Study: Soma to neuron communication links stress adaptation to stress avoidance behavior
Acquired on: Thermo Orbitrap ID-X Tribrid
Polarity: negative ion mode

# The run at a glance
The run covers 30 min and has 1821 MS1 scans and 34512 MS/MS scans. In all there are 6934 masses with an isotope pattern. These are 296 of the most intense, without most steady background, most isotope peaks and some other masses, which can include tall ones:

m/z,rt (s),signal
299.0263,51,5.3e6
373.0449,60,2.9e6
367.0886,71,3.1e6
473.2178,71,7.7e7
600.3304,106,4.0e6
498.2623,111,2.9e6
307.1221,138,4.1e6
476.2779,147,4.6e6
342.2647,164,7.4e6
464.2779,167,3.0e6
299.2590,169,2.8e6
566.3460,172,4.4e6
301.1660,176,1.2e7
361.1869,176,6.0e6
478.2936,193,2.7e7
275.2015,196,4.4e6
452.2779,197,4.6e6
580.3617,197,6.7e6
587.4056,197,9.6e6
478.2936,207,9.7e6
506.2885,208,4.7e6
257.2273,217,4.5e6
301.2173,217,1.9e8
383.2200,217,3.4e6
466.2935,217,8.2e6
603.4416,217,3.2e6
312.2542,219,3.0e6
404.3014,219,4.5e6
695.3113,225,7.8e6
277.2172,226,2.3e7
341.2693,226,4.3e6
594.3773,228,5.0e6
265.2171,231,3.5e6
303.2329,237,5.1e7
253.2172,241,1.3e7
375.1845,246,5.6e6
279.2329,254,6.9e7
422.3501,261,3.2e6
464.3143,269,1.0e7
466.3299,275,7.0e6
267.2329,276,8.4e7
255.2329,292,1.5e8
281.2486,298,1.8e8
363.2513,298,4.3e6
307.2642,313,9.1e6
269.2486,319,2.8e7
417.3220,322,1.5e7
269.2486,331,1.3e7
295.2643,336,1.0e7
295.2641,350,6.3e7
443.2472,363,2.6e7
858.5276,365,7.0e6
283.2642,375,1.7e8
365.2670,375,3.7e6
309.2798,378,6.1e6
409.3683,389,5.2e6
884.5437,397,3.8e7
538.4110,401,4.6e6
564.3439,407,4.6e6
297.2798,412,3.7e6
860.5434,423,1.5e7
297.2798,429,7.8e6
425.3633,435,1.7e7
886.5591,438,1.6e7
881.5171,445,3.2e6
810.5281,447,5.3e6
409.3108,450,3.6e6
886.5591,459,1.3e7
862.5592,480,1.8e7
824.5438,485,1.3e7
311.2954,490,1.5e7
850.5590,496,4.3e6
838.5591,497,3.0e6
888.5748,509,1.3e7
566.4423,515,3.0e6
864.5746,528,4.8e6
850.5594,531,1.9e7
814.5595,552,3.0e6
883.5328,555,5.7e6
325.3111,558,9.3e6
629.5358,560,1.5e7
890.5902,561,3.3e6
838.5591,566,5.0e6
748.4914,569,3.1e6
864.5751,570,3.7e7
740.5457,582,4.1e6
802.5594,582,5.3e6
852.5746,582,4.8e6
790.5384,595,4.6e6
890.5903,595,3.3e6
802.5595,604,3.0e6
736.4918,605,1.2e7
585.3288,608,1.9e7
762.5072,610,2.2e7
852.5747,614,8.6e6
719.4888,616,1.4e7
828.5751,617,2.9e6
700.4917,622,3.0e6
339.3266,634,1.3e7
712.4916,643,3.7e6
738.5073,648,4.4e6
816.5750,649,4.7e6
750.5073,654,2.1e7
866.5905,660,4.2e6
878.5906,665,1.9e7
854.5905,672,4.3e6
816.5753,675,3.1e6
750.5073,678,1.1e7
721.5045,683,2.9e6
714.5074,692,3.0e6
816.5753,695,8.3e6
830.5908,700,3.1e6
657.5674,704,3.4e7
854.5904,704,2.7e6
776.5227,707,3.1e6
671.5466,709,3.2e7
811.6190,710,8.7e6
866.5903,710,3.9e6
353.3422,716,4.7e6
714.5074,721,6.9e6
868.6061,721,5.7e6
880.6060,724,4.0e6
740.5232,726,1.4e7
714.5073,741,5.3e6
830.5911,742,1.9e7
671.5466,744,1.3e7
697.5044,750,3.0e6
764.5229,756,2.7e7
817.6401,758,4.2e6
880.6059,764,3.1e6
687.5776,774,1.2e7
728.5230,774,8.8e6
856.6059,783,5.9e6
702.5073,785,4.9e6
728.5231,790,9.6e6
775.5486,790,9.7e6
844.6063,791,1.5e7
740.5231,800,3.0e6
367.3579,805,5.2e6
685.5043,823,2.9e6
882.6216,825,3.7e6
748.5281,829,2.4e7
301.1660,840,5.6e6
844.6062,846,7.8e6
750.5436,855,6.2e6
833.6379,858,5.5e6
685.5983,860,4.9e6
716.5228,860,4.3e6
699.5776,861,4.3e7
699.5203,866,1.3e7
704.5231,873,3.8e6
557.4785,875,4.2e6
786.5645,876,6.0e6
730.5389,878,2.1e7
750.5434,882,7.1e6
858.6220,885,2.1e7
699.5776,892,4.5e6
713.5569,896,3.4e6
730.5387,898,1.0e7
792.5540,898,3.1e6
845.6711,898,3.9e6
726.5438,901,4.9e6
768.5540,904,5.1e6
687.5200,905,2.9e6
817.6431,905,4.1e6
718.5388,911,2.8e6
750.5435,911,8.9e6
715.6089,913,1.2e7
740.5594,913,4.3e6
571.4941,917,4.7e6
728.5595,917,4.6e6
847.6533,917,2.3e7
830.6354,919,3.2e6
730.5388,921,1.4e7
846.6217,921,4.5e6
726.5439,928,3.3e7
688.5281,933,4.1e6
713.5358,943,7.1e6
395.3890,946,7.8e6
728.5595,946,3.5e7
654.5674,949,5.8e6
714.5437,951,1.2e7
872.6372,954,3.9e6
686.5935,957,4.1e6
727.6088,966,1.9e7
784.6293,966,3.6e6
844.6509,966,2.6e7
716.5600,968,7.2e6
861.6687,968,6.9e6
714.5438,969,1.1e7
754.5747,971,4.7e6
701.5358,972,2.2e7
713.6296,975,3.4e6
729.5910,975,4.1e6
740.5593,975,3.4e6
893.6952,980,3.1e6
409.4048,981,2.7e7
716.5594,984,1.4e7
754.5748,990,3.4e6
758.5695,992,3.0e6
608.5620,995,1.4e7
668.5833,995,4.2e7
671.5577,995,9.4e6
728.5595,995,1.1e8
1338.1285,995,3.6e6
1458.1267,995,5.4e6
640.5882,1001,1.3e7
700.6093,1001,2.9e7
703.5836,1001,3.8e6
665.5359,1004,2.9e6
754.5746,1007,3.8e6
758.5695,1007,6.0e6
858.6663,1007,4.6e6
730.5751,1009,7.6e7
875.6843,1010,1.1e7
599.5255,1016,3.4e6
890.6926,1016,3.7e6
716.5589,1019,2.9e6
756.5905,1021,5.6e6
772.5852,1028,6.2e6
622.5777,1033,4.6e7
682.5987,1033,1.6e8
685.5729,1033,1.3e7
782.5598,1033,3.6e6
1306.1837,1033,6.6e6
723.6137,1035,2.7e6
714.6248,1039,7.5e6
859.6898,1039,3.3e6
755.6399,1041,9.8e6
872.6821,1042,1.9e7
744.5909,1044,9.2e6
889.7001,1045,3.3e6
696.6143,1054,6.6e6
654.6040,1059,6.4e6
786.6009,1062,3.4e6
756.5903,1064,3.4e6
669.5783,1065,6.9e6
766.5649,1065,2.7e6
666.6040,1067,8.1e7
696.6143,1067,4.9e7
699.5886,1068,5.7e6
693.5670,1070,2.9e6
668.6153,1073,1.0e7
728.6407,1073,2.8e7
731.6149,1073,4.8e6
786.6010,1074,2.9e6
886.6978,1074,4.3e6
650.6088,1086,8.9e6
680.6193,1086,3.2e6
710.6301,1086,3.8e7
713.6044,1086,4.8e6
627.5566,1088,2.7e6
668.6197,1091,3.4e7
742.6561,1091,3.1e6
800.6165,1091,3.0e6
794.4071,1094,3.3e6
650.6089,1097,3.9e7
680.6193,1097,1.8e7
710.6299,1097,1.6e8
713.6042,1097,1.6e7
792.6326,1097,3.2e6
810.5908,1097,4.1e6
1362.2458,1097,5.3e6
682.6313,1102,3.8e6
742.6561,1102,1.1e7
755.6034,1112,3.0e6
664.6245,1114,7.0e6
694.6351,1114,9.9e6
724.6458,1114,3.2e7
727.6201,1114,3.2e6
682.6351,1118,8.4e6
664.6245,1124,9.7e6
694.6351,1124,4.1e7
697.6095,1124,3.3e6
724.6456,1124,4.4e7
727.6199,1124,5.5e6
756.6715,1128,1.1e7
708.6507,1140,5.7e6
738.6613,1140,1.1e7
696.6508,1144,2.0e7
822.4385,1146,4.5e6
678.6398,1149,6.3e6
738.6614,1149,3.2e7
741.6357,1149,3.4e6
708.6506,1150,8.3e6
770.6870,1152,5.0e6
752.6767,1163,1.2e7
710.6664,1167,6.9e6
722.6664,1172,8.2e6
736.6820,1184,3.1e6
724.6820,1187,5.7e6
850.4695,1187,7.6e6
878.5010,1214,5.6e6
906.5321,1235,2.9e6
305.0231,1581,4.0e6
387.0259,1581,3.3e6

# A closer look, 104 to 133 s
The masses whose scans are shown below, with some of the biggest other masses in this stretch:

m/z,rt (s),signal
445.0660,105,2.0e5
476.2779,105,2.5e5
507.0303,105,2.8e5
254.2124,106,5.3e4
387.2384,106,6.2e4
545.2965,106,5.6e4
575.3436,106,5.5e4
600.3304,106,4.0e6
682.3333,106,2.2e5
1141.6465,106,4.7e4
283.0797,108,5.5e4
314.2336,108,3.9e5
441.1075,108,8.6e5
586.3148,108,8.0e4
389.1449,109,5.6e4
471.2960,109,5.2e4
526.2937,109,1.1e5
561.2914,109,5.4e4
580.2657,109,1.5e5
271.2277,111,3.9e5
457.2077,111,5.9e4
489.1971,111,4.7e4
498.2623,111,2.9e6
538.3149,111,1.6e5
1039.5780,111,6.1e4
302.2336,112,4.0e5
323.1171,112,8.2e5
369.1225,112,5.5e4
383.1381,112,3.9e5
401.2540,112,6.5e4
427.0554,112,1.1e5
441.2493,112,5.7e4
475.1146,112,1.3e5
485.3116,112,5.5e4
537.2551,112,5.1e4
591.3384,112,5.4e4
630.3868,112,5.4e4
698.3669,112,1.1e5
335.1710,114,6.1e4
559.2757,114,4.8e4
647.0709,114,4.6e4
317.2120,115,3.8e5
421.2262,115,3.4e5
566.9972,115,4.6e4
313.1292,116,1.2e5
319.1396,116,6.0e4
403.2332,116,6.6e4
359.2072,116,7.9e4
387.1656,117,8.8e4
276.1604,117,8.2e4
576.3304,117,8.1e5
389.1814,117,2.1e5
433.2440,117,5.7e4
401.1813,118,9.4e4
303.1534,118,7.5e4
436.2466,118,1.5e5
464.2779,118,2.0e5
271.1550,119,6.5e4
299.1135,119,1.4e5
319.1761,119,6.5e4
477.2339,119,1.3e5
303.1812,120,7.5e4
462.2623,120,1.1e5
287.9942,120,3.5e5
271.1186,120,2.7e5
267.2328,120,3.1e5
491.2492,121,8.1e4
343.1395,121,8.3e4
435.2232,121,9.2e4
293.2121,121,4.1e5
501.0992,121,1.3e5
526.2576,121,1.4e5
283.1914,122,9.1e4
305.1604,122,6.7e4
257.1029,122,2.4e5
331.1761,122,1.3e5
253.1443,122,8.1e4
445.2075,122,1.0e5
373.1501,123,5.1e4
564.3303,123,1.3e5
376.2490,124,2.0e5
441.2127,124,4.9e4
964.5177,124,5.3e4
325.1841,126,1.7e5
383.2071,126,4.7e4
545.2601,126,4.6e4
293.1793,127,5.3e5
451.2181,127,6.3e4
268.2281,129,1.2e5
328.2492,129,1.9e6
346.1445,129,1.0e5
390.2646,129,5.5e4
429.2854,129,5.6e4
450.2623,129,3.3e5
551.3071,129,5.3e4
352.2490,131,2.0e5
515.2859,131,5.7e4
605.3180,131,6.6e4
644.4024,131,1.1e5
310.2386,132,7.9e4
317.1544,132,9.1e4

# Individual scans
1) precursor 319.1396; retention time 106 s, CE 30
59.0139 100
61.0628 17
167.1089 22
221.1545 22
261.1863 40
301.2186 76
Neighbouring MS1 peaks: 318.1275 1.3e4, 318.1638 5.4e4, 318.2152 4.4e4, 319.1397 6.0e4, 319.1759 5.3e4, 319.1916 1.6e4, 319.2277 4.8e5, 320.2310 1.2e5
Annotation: Ion formula probably C14H23O8-. This scan alone may not settle the call. The spectrum may be mixed.

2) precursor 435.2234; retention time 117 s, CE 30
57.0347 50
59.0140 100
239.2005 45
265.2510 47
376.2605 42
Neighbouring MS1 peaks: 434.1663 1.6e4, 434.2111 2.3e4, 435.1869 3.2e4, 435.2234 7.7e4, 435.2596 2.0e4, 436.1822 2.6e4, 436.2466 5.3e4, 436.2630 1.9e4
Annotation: Ion formula probably C20H35O10-. This scan alone may not settle the call. Estimated probability 0.83.
Assigned peaks:
59.0140 C2H3O2-
57.0347 C3H5O-

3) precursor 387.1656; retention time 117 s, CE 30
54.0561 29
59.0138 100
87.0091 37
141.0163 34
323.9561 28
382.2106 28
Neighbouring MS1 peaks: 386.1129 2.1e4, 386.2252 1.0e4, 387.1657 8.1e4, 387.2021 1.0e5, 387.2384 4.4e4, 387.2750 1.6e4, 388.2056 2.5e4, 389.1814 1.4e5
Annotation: Ion formula probably C18H27O9-. This scan alone may not settle the call. Estimated probability 0.88. The spectrum may be mixed.
Assigned peaks:
87.0091 C3H3O3-
59.0138 C2H3O2-

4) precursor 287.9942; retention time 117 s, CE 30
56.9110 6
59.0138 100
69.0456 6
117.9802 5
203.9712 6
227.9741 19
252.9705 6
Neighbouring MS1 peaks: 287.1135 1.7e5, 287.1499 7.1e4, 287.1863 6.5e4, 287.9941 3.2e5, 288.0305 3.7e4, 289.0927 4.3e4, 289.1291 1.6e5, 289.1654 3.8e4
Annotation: Losses from the precursor: C2H4O2 to 227.9741. Tentative formulas, best first: C8H8N3O5P2-, score 0.36.

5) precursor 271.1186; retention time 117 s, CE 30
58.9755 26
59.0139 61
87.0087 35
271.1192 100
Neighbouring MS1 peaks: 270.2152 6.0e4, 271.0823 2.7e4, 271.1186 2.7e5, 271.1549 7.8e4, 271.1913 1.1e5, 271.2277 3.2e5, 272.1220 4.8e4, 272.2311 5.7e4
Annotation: Ion formula probably C13H19O6-. Estimated probability 0.67. The spectrum may be mixed.
Assigned peaks:
271.1192 C13H19O6- (precursor)
87.0087 C3H3O3-
59.0139 C2H3O2-

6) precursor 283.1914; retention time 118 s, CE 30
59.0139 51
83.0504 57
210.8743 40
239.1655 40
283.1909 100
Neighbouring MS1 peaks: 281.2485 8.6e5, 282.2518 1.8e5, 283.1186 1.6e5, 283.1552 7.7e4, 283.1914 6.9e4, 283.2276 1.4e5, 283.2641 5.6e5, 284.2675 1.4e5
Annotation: Likely formula C16H28O4 ([M-H]-, ion C16H27O4-). Estimated probability 0.73. The spectrum may be mixed.
Assigned peaks:
283.1909 C16H27O4- (precursor)
239.1655 C14H23O3- (C2H4O lost)
83.0504 C5H7O-
59.0139 C2H3O2-

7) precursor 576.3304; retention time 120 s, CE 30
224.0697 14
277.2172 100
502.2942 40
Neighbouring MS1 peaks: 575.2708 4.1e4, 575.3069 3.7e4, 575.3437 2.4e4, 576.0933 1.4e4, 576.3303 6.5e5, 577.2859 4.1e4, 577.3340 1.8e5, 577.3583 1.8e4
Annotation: Likely formula C26H48NO7P ([M+CH3COO]-, ion C28H51NO9P-). Estimated probability 0.83. Likely class: Glycerophospholipids.
Assigned peaks:
502.2942 C25H45NO7P- (C3H6O2 lost)
277.2172 C18H29O2-
224.0697 C7H15NO5P-

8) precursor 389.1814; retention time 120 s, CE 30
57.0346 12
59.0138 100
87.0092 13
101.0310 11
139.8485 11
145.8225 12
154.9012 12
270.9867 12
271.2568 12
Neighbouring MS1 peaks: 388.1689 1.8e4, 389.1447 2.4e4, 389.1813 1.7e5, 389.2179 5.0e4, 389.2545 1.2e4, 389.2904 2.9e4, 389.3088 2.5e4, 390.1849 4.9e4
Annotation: Ion formula C18H29O9-; adduct and structure open. This scan alone may not settle the call. Estimated probability 0.96.
Assigned peaks:
87.0092 C3H3O3-
59.0138 C2H3O2-
57.0346 C3H5O-

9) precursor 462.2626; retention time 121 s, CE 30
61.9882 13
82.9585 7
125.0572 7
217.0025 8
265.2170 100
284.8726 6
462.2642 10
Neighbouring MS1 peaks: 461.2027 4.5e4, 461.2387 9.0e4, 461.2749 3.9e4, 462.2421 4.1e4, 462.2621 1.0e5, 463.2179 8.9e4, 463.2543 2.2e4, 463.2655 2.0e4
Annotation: Ion formula probably C22H41NO7P-. Estimated probability 0.52.
Assigned peaks:
462.2642 C22H41NO7P- (precursor)
265.2170 C17H29O2-

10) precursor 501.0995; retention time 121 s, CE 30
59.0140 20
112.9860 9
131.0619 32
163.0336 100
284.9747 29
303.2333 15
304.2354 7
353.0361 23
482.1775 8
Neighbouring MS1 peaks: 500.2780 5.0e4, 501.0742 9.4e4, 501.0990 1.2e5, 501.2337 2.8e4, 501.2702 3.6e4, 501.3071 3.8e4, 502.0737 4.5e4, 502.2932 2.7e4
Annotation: Unassigned. The spectrum may be mixed.

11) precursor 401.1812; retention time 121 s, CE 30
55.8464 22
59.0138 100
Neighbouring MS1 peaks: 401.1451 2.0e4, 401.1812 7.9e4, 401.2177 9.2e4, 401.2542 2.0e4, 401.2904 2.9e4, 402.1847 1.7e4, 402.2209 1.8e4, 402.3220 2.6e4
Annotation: Ion formula C19H29O9-; adduct and structure open. This scan alone may not settle the call. Estimated probability 0.94. The spectrum may be mixed.
Assigned peaks:
59.0138 C2H3O2-

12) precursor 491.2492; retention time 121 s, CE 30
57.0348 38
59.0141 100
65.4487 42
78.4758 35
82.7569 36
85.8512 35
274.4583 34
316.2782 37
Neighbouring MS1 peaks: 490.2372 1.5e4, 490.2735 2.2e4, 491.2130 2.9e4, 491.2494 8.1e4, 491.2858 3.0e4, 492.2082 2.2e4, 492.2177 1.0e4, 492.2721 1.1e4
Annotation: Ion formula probably C23H39O11-. This ion alone may not settle the call. Some main peaks are unassigned, so the spectrum may be mixed.

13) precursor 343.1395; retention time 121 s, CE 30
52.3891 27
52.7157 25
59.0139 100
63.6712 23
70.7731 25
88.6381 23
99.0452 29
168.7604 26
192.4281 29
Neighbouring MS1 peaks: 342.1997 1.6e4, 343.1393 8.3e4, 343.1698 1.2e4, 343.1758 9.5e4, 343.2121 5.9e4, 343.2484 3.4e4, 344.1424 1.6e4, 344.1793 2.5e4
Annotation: Ion formula C16H23O8-; adduct and structure open. This scan alone may not settle the call. Some main peaks are unassigned, so the spectrum may be mixed. The spectrum may be mixed.

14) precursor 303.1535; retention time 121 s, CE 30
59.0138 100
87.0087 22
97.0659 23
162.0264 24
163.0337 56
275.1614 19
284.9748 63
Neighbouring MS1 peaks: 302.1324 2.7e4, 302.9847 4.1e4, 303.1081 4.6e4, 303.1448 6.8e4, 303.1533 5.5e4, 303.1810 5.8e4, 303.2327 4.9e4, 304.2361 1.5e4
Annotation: No annotation. The spectrum may be mixed.

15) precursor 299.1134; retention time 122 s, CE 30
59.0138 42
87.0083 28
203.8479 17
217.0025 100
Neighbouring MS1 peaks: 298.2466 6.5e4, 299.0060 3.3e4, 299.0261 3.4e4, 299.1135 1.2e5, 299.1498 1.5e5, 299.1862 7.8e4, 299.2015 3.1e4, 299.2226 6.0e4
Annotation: Ion formula C14H19O7-; adduct and structure open. This ion alone may not settle the call. The spectrum may be mixed.

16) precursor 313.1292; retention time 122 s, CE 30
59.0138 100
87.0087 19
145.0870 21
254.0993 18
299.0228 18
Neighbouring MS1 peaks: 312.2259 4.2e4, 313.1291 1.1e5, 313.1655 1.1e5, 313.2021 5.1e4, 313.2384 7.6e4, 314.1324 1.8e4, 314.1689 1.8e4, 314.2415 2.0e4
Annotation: Ion formula probably C15H21O7-. Estimated probability 0.71. The spectrum may be mixed.
Assigned peaks:
145.0870 C7H13O3-
87.0087 C3H3O3-
59.0138 C2H3O2-

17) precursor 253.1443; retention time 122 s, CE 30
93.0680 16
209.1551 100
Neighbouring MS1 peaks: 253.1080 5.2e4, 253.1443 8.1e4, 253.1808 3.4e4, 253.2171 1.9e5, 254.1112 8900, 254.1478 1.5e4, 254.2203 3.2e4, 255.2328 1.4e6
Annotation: Likely formula C14H22O4 ([M-H]-, ion C14H21O4-). This scan alone may not settle the call. Estimated probability 0.74. The spectrum may be mixed.
Possible structures for C14H22O4 [M-H]- (probability):
C=C1C(=O)OC(CCCCCCCC)C1C(=O)O (23%)
not listed (77%)
Assigned peaks:
209.1551 C13H21O2- (CO2 lost)

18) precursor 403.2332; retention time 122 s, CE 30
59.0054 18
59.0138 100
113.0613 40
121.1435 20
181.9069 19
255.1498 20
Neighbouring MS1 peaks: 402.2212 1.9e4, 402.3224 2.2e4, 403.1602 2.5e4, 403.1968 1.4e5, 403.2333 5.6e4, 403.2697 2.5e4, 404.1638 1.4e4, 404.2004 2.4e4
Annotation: Ion formula probably C20H35O8-. Estimated probability 0.81. The spectrum may be mixed.
Assigned peaks:
113.0613 C6H9O2-
59.0138 C2H3O2-

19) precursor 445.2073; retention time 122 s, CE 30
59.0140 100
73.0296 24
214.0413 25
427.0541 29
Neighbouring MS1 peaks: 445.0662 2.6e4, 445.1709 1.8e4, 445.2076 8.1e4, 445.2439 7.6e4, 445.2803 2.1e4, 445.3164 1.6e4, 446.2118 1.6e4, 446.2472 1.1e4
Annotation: Ion formula probably C21H33O10-. Estimated probability 0.64. The spectrum may be mixed.
Assigned peaks:
73.0296 C3H5O2-
59.0140 C2H3O2-

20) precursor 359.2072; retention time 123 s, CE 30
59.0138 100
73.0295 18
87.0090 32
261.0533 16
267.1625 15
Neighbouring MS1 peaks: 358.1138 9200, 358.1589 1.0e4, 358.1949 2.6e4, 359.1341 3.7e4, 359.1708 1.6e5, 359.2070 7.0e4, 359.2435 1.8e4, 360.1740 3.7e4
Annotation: Ion formula probably C18H31O7-. Estimated probability 0.80. The spectrum may be mixed.
Assigned peaks:
87.0090 C3H3O3-
73.0295 C3H5O2-
59.0138 C2H3O2-

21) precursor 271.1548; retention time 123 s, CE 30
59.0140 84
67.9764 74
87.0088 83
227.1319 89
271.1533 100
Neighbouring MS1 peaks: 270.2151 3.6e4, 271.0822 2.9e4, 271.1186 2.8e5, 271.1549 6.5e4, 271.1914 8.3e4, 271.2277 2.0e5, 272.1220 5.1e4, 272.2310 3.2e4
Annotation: Ion formula probably C14H23O5-. Estimated probability 0.89. The spectrum may be mixed.
Assigned peaks:
271.1533 C14H23O5- (precursor)
87.0088 C3H3O3-
59.0140 C2H3O2-

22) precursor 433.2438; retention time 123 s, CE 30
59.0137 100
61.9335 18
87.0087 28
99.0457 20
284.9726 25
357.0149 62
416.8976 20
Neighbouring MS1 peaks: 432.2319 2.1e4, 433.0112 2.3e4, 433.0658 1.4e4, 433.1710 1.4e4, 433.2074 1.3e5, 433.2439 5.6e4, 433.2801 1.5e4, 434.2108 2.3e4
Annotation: Ion formula probably C21H37O9-. This scan alone may not settle the call. Estimated probability 0.83. The spectrum may be mixed.
Assigned peaks:
99.0457 C5H7O2-
87.0087 C3H3O3-
59.0137 C2H3O2-

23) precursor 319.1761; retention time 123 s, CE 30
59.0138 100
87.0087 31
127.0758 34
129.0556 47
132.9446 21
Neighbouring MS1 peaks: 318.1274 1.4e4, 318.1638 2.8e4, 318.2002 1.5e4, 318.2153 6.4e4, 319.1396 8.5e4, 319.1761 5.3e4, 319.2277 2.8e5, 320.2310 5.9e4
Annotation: Ion formula probably C15H27O7-. Estimated probability 0.85. The spectrum may be mixed.
Assigned peaks:
129.0556 C6H9O3-
127.0758 C7H11O2-
87.0087 C3H3O3-
59.0138 C2H3O2-

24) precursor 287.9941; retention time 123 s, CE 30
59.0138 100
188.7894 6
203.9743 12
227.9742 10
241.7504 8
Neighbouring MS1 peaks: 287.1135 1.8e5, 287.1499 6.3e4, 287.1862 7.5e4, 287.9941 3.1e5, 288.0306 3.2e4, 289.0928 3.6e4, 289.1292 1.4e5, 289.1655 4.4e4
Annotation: Losses from the precursor: C2H4O2 to 227.9742. Tentative formulas, best first: C8H8N3O5P2-, score 0.35.

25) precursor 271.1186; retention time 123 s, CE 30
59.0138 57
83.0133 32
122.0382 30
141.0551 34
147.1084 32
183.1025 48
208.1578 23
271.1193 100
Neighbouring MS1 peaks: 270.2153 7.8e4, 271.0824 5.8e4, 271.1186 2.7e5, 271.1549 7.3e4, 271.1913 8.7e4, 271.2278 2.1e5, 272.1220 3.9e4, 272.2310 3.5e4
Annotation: Ion formula probably C13H19O6-. Estimated probability 0.65. The spectrum may be mixed.
Possible structures for C13H20O6 [M-H]- (probability):
[2,2-dimethyl-3-(3-oxobutanoyloxy)propyl] 3-oxobutanoate, CC(=O)CC(=O)OCC(C)(C)COC(=O)CC(C)=O (22%)
not listed (78%)
Assigned peaks:
271.1193 C13H19O6- (precursor)
183.1025 C10H15O3- (C3H4O3 lost)
141.0551 C7H9O3-
122.0382 C7H6O2-•
83.0133 C4H3O2-
59.0138 C2H3O2-

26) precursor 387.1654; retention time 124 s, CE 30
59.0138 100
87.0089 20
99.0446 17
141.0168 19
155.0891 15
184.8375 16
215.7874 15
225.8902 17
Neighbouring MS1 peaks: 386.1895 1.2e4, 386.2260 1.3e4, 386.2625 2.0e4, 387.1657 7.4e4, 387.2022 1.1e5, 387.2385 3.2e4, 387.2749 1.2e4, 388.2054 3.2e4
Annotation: Ion formula C18H27O9-; adduct and structure open. This scan alone may not settle the call. Estimated probability 0.90. The spectrum may be mixed.
Assigned peaks:
99.0446 C5H7O2-
87.0089 C3H3O3-
59.0138 C2H3O2-

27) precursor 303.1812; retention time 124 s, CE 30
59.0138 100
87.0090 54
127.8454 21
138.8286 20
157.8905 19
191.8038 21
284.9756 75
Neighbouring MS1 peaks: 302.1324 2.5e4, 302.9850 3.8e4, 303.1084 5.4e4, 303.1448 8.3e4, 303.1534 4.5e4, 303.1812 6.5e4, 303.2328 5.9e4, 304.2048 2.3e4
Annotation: Ion formula C15H27O6-; adduct and structure open. This scan alone may not settle the call. The spectrum may be mixed.

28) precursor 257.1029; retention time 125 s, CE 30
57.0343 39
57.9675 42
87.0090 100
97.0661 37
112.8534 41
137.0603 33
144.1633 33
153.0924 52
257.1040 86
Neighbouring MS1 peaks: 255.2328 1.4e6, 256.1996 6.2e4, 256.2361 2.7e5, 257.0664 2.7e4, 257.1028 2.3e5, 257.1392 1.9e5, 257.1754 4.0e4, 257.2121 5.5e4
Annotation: Ion formula probably C12H17O6-. Estimated probability 0.85. The spectrum may be mixed.
Assigned peaks:
257.1040 C12H17O6- (precursor)
153.0924 C9H13O2-
137.0603 C8H9O2-
97.0661 C6H9O-
87.0090 C3H3O3-
57.0343 C3H5O-

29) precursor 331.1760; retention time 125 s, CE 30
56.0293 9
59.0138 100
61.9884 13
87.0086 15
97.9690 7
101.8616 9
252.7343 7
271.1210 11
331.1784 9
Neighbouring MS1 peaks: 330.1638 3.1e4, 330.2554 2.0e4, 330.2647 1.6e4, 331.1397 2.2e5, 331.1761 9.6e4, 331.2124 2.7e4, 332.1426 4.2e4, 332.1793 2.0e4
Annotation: Ion formula C16H27O7-; adduct and structure open. This scan alone may not settle the call. Estimated probability 0.95. The spectrum may be mixed.
Assigned peaks:
331.1784 C16H27O7- (precursor)
87.0086 C3H3O3-
59.0138 C2H3O2-

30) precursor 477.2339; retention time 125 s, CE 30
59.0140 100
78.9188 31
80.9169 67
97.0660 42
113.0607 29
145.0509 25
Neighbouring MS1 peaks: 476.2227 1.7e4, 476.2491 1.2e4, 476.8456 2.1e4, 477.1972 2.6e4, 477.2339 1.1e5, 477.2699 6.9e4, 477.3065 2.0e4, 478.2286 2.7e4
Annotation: Ion formula probably C22H37O11-. This scan alone may not settle the call. Estimated probability 0.88. The spectrum may be mixed.
Assigned peaks:
145.0509 C6H9O4-
113.0607 C6H9O2-
97.0660 C6H9O-
59.0140 C2H3O2-

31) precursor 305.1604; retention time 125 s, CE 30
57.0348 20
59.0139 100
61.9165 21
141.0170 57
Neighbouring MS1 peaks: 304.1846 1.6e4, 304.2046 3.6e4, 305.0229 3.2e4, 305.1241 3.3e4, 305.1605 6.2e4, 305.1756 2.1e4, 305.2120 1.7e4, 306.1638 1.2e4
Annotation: Ion formula probably C14H25O7-. Estimated probability 0.54. The spectrum may be mixed.
Assigned peaks:
59.0139 C2H3O2-
57.0348 C3H5O-

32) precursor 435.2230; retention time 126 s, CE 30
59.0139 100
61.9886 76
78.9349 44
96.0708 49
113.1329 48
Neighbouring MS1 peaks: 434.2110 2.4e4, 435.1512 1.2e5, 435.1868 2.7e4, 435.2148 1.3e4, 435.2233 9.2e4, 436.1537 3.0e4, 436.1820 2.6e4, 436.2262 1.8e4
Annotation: Ion formula probably C20H35O10-. This scan alone may not settle the call. The spectrum may be mixed.

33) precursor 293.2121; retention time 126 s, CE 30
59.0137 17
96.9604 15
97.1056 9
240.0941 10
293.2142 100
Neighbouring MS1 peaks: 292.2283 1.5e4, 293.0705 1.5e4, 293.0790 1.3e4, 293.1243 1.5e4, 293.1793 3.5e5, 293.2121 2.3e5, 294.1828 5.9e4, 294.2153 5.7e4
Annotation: Ion formula probably C18H29O3-. The spectrum may be mixed.

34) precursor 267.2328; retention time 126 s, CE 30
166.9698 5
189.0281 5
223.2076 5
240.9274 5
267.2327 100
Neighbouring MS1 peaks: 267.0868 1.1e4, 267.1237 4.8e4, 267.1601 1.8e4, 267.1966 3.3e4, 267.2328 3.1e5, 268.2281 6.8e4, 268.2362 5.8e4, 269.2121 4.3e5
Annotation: Ion formula probably C17H31O2-.

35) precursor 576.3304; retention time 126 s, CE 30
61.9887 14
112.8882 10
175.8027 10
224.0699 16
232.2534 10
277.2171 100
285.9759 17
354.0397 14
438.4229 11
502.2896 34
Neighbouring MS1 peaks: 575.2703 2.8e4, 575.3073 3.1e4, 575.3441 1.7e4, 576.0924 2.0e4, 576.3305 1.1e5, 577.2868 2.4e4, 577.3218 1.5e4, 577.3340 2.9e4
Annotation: Ion formula probably C28H51NO9P-. Estimated probability 0.84. Likely class: Glycerophospholipids. This scan alone may not settle the call.
Assigned peaks:
277.2171 C18H29O2-
224.0699 C7H15NO5P-

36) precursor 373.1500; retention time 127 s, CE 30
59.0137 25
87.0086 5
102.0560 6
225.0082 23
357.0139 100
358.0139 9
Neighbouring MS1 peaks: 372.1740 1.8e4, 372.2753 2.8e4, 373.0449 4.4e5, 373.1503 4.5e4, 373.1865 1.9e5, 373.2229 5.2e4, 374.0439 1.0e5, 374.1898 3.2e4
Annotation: Ion formula probably C17H25O9-. This ion alone may not settle the call. Some main peaks are unassigned, so the spectrum may be mixed. The spectrum may be mixed.

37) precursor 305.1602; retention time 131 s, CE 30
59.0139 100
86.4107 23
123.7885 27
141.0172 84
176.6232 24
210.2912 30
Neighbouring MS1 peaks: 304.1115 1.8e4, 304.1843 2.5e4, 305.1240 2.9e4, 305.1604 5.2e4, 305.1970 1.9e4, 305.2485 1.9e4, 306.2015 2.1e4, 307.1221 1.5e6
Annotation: Ion formula probably C14H25O7-. This scan alone may not settle the call. Some main peaks are unassigned, so the spectrum may be mixed. The spectrum may be mixed.

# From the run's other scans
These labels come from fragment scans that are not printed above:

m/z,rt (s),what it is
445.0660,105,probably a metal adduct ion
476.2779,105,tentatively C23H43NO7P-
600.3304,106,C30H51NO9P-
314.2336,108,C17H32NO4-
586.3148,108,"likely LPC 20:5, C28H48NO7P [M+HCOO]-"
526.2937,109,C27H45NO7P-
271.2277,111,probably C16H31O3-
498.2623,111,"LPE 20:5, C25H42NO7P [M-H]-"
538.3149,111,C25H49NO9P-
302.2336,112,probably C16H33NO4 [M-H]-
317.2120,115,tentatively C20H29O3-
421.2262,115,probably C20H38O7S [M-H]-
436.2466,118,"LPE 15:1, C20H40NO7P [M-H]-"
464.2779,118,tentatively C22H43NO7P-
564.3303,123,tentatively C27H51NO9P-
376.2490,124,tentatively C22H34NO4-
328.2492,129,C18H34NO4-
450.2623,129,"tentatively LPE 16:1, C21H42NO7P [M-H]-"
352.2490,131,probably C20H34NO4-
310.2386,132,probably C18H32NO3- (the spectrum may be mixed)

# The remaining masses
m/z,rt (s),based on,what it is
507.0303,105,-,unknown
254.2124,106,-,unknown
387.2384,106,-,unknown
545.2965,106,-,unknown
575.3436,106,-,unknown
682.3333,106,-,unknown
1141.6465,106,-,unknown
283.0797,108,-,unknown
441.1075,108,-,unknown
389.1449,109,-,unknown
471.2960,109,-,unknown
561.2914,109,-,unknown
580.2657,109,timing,probably [M-H+CH3COONa]- of the molecule that gives 498.2623 (LPE 20:5)
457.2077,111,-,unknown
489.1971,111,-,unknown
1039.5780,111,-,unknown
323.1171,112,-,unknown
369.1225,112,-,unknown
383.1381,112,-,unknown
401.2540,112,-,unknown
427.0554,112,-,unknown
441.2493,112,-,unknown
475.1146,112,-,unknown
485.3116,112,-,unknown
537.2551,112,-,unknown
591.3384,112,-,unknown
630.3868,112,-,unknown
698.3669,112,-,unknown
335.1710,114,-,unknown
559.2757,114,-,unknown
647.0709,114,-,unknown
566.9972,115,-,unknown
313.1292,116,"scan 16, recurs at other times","tentatively C15H21O7- (the spectrum may be mixed) (perhaps background, or a peak's tail)"
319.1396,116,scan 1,tentatively C14H23O8- (the spectrum may be mixed)
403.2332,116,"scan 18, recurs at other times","tentatively C20H35O8- (the spectrum may be mixed) (perhaps background, or a peak's tail)"
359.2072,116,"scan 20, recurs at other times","tentatively C18H31O7- (the spectrum may be mixed) (perhaps background, or a peak's tail)"
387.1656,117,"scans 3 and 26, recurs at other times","tentatively C18H27O9- (the spectrum may be mixed) (perhaps background, or a peak's tail)"
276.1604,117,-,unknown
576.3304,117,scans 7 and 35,probably C26H48NO7P [M+CH3COO]-
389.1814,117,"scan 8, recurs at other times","probably C18H29O9- (perhaps background, or a peak's tail)"
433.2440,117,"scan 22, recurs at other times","tentatively C21H37O9- (the spectrum may be mixed) (perhaps background, or a peak's tail)"
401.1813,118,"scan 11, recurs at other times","probably C19H29O9- (the spectrum may be mixed) (perhaps background, or a peak's tail)"
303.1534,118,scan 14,unknown
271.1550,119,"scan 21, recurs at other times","tentatively C14H23O5- (the spectrum may be mixed) (perhaps background, or a peak's tail)"
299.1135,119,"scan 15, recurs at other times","probably C14H19O7- (the spectrum may be mixed) (perhaps background, or a peak's tail)"
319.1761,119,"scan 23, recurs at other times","tentatively C15H27O7- (the spectrum may be mixed) (perhaps background, or a peak's tail)"
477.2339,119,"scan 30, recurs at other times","tentatively C22H37O11- (the spectrum may be mixed) (perhaps background, or a peak's tail)"
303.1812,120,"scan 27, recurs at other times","probably C15H27O6- (the spectrum may be mixed) (perhaps background, or a peak's tail)"
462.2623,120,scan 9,tentatively C22H41NO7P-
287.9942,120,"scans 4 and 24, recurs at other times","unknown (perhaps background, or a peak's tail)"
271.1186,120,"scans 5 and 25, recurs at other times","tentatively C13H19O6- (the spectrum may be mixed) (perhaps background, or a peak's tail)"
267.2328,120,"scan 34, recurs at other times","tentatively C17H31O2- (perhaps background, or a peak's tail)"
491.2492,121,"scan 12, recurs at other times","tentatively C23H39O11- (the spectrum may be mixed) (perhaps background, or a peak's tail)"
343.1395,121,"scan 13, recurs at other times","probably C16H23O8- (the spectrum may be mixed) (perhaps background, or a peak's tail)"
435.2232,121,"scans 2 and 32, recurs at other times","tentatively C20H35O10- (perhaps background, or a peak's tail)"
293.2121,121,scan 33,tentatively C18H29O3- (the spectrum may be mixed)
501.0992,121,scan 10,unknown
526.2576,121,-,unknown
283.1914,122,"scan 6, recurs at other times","probably C16H28O4 [M-H]- (the spectrum may be mixed) (perhaps background, or a peak's tail)"
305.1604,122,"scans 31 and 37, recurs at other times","tentatively C14H25O7- (the spectrum may be mixed) (perhaps background, or a peak's tail)"
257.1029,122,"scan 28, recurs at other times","tentatively C12H17O6- (the spectrum may be mixed) (perhaps background, or a peak's tail)"
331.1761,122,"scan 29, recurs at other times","probably C16H27O7- (the spectrum may be mixed) (perhaps background, or a peak's tail)"
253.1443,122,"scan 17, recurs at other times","probably C14H22O4 [M-H]- (the spectrum may be mixed) (perhaps background, or a peak's tail)"
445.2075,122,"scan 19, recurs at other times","tentatively C21H33O10- (the spectrum may be mixed) (perhaps background, or a peak's tail)"
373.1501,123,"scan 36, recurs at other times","tentatively C17H25O9- (the spectrum may be mixed) (perhaps background, or a peak's tail)"
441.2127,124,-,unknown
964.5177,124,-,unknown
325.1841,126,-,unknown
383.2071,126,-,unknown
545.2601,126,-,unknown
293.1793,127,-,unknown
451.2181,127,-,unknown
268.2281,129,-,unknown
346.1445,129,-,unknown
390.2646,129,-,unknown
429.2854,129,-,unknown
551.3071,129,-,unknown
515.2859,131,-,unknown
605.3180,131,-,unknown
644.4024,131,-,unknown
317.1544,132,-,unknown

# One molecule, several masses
- At 111 s, 2 masses probably come from one molecule, LPE 20:5 (C25H42NO7P): 498.2623 [M-H]- and 580.2657 [M-H+CH3COONa]-.